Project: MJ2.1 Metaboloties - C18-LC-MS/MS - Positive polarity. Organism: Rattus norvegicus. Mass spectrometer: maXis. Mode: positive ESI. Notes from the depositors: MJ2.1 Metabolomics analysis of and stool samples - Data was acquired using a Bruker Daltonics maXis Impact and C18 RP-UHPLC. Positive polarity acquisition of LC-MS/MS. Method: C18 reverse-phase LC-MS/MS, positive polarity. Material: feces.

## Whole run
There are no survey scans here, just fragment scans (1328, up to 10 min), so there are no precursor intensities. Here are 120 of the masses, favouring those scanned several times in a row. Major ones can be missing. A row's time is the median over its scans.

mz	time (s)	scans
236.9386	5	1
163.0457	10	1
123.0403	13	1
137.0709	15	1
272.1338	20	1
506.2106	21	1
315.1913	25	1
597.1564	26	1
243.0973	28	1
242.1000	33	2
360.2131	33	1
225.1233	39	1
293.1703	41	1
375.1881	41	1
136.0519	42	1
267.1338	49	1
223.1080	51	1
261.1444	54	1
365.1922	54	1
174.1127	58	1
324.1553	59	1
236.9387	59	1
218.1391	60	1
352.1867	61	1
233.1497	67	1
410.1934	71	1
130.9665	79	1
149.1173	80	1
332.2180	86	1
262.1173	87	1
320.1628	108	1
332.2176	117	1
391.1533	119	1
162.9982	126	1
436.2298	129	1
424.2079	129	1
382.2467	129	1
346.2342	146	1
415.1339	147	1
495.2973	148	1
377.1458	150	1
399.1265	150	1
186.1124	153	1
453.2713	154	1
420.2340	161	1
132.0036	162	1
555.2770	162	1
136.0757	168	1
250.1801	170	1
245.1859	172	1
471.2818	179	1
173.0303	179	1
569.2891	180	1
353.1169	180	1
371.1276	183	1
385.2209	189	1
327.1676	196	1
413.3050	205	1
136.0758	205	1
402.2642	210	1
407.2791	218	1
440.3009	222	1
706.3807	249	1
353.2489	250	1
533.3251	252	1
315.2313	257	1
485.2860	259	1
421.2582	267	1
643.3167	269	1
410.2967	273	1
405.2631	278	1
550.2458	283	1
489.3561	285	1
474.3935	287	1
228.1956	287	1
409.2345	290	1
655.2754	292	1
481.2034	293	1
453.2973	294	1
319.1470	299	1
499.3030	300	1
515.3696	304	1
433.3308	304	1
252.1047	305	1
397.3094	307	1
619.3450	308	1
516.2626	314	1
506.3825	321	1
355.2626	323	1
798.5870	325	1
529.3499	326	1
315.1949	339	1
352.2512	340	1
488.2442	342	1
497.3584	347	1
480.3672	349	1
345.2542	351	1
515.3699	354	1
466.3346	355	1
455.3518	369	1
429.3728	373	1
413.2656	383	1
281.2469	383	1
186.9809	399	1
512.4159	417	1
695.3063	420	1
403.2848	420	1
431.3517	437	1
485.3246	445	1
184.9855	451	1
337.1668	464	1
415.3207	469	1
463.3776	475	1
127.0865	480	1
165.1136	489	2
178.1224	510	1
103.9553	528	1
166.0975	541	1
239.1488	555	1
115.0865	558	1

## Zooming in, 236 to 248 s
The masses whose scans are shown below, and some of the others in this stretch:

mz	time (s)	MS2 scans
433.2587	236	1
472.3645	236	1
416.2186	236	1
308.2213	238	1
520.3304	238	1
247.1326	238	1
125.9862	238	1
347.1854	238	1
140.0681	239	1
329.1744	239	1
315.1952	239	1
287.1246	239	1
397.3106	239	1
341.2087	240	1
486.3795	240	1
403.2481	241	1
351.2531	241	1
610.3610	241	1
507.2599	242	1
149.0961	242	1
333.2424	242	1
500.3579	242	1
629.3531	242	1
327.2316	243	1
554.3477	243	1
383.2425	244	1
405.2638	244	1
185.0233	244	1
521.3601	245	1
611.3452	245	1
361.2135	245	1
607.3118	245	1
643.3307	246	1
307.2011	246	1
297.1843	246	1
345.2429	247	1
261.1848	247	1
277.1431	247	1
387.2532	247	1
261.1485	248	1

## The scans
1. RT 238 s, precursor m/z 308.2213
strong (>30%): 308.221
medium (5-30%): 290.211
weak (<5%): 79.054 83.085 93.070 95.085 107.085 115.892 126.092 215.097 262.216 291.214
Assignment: Ion C18H30NO3+, likely [M+H]+ of C18H29NO3; structure open. Estimated probability 0.97.
Chance of each structure for C18H29NO3 [M+H]+:
- 1-hydroxy-12-(5-hydroxy-6-methylpyridin-2-yl)dodecan-6-one, Cc1nc(CCCCCCC(=O)CCCCCO)ccc1O, p=0.06
- 12-(4-hydroxyanilino)dodecanoic acid, O=C(O)CCCCCCCCCCCNc1ccc(O)cc1, p=0.04
- O=C(O)CC1(CN2CC3(CCCCC3)CC2=O)CCCCC1, p=0.03
- other, p=0.87

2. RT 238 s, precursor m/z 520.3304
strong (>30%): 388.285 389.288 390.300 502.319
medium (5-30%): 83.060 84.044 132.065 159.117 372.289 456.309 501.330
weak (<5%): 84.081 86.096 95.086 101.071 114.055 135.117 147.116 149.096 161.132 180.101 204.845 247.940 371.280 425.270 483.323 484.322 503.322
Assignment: Neutral losses: H2O to 502.319. By mass alone: 159.117 C12H15+, 132.065 C5H10NO3+, 84.044 C4H6NO+, 83.060 C4H7N2+. No confident formula. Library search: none.

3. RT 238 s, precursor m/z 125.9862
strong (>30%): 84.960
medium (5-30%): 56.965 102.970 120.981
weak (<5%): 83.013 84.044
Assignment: Likely calcium adduct ion: CaC3H4NO2+. Estimated probability 0.65.

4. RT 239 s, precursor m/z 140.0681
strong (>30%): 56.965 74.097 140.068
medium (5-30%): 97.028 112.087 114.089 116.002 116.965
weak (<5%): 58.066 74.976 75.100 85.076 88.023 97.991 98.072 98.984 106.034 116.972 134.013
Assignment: No confident formula. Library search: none.

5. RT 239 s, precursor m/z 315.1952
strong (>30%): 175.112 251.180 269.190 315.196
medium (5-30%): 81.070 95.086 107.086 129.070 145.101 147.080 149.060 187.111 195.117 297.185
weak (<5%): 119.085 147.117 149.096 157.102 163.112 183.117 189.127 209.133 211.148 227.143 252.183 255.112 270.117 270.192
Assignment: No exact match. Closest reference: 7-hydroxy-1,4a-dimethyl-9-oxo-7-propan-2-yl-2,3,4,4b,5,6,10,10a-octahydrophenanthrene-1-carboxylic acid, CC(C)C1(O)C=C2C(=O)CC3C(C)(C(=O)O)CCCC3(C)C2CC1 ([M+H-H2O]+ 317.2111), shifted by -2.0157 (-H2). Ion formula C20H27O3+. Treat the relationship as a lead only.

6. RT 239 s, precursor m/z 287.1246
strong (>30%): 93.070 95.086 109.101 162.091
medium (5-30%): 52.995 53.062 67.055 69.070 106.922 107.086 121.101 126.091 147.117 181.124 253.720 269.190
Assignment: Ion C15H20NaO4+, likely [M+Na]+ of C15H20O4; structure open. A better scan would help confirm this. Estimated probability 0.70.

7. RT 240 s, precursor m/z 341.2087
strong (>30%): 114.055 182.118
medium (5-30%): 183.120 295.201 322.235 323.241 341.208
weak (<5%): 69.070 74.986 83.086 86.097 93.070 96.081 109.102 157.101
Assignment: Ion C17H29N2O5+, likely [M+H]+ of C17H28N2O5; structure open. Estimated probability 0.86. Class: Carboxylic acids and derivatives.

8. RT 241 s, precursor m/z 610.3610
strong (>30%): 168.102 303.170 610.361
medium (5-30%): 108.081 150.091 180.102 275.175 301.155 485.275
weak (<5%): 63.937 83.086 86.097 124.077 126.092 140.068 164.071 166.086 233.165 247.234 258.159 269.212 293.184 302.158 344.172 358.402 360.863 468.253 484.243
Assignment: [M+NH4]+ of C33H44N4O6; best candidate, uncertain: Urobilinogen, CCC1=C(C)C(Cc2[nH]c(Cc3[nH]c(CC4NC(=O)C(C)=C4CC)c(C)c3CCC(=O)O)c(CCC(=O)O)c2C)NC1=O. Estimated probability 0.68. Class: Tetrapyrroles and derivatives.
Chance of each structure for C33H44N4O6 [M+NH4]+:
- Urobilinogen, CCC1=C(C)C(Cc2[nH]c(Cc3[nH]c(CC4NC(=O)C(C)=C4CC)c(C)c3CCC(=O)O)c(CCC(=O)O)c2C)NC1=O, p=0.68
- other, p=0.32

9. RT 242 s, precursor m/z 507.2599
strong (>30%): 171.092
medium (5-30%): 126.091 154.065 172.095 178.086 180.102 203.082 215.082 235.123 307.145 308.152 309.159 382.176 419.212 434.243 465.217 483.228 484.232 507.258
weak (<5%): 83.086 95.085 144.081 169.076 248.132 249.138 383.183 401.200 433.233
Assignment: Best ion formula, uncertain: C28H35N4O5+. Estimated probability 0.54.

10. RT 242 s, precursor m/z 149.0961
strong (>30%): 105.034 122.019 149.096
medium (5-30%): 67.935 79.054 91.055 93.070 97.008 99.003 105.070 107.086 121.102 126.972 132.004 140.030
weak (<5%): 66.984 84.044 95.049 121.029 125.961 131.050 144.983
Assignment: Neutral losses: CO to 121.102. Peaks explained: 121.102 C9H13+, 105.034 C7H5O+, 93.070 C7H9+. Composition C10H13O+; not identified further.

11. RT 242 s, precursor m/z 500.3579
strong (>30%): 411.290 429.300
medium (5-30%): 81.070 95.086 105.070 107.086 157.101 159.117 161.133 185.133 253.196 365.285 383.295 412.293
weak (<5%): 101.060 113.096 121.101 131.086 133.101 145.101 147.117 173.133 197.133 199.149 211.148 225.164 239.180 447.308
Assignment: Tentatively CC(CCC(=O)C(O)C(O)CO)C1CCC2C3C(O)CC4CC(O)CCC4(C)C3CC(O)C12C or a related isomer (C27H46O7, [M+NH4]+). Estimated probability 0.50. Class: Steroids and steroid derivatives.

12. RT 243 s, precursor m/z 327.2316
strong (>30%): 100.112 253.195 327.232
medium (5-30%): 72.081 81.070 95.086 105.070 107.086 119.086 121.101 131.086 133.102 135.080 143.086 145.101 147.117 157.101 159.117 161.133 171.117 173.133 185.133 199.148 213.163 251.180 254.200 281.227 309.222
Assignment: Composition C22H31O2+; not identified further. Estimated probability 0.99.

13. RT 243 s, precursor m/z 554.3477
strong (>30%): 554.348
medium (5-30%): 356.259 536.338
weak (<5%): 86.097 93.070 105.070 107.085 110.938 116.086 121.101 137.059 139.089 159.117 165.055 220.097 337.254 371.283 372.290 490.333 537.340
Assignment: Assigned product ions: 536.338 C33H46NO5+, 356.259 C23H34NO2+, 220.097 C12H14NO3+, 159.117 C12H15+. Best ion formula, uncertain: C33H48NO6+. Estimated probability 0.51.

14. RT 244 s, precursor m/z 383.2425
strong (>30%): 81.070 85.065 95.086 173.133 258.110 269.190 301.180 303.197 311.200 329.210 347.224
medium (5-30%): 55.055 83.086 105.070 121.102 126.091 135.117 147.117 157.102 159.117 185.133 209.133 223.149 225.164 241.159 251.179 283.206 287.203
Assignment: Neutral losses: 3 H2O to 329.210. By mass alone: 173.133 C13H17+, 95.086 C7H11+, 85.065 C5H9O+, 83.086 C6H11+, 81.070 C6H9+. No confident formula. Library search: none.

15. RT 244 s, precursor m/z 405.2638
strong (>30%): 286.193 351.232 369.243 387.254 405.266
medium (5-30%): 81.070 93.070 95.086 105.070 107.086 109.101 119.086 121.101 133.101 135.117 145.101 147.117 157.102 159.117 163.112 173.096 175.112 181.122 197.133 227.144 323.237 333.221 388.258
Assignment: Fragment formulas: 387.254 C24H35O4+, 369.243 C24H33O3+, 351.232 C24H31O2+, 333.221 C24H29O+, 175.112 C12H15O+, 121.101 C9H13+. Level 3: related to the [M+H]+ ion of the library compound, CC(CCC(=O)O)C1CCC2C3C(=O)CC4CC(=O)CCC4(C)C3CCC12C, with +O (+15.9949 Da). Likely C24H36O5, observed as [M+H]+. The formula is firmer than the structure.

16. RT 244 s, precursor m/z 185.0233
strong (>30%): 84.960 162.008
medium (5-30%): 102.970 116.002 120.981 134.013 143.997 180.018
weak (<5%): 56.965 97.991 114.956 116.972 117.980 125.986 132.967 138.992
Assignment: Likely calcium adduct ion: CaC5H9N2O3+. Estimated probability 0.93.

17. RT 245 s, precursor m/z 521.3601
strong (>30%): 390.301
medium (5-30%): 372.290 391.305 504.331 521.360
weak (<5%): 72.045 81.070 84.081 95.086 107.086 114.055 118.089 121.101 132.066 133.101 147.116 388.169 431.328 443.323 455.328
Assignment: Best ion formula, uncertain: C29H49N2O6+. A better scan would help confirm this. Estimated probability 0.60.

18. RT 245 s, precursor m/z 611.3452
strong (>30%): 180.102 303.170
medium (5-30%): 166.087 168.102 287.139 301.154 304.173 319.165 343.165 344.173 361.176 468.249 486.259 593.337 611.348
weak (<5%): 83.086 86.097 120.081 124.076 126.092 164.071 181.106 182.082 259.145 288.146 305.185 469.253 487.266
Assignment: Neutral losses: H2O to 593.337. Ion C33H47N4O7+, likely [M+H]+ of C33H46N4O7; structure open. Estimated probability 0.88. Class: Tetrapyrroles and derivatives.

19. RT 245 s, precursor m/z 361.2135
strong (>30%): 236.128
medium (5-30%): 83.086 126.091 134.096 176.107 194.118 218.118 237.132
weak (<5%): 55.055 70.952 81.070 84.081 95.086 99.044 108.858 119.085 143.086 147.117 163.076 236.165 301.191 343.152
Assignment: Best ion formula, uncertain: C20H29N2O4+. A better scan would help confirm this. Estimated probability 0.75.

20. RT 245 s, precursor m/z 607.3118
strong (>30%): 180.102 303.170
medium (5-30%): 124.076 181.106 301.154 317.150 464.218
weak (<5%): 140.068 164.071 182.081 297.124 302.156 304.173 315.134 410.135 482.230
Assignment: Ion C33H43N4O7+, likely [M+H]+ of C33H42N4O7; structure open. Estimated probability 0.89. Class: Tetrapyrroles and derivatives.

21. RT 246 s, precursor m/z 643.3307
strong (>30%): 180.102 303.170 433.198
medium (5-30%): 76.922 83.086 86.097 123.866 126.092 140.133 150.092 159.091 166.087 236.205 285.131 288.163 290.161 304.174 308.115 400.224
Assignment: Best ion formula, uncertain: C33H47N4O9+. A better scan would help confirm this. Estimated probability 0.73.

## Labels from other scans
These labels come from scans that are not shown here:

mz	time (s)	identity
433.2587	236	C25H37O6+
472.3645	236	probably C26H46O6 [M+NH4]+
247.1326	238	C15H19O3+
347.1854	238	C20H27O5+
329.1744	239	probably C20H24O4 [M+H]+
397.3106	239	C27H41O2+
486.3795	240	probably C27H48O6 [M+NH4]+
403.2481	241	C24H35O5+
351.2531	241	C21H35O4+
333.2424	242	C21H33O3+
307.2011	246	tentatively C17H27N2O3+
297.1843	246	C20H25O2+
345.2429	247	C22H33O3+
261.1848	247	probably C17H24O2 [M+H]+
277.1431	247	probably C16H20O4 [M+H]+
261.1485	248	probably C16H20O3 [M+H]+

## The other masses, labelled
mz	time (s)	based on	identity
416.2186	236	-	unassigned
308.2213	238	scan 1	probably C18H29NO3 [M+H]+
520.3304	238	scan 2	unassigned
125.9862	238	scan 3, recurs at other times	probably a calcium adduct ion (perhaps background, or a peak's tail)
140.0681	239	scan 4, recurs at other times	unassigned (perhaps background, or a peak's tail)
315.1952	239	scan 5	C20H27O3+
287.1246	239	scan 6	probably C15H20O4 [M+Na]+
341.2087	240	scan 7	probably C17H28N2O5 [M+H]+
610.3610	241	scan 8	tentatively Urobilinogen, C33H44N4O6 [M+NH4]+
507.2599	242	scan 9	tentatively C28H35N4O5+
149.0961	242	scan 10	probably C10H13O+
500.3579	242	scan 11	tentatively CC(CCC(=O)C(O)C(O)CO)C1CCC2C3C(O)CC4CC(O)CCC4(C)C3CC(O)C12C or an isomer, C27H46O7 [M+NH4]+
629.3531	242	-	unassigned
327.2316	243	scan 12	C22H31O2+
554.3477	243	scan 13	tentatively C33H48NO6+
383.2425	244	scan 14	unassigned
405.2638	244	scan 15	probably C24H36O5 [M+H]+
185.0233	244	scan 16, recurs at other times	probably a calcium adduct ion (perhaps background, or a peak's tail)
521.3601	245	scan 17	tentatively C29H49N2O6+
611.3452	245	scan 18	probably C33H46N4O7 [M+H]+
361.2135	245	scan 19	tentatively C20H29N2O4+
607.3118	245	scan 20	probably C33H42N4O7 [M+H]+
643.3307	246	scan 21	tentatively C33H47N4O9+
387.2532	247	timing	probably [M+H-H2O]+ of the molecule that gives 405.2638 (C24H36O5)

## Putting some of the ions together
- At 244 s, 2 masses probably come from one molecule, C24H36O5: 405.2638 [M+H]+ and 387.2532 [M+H-H2O]+.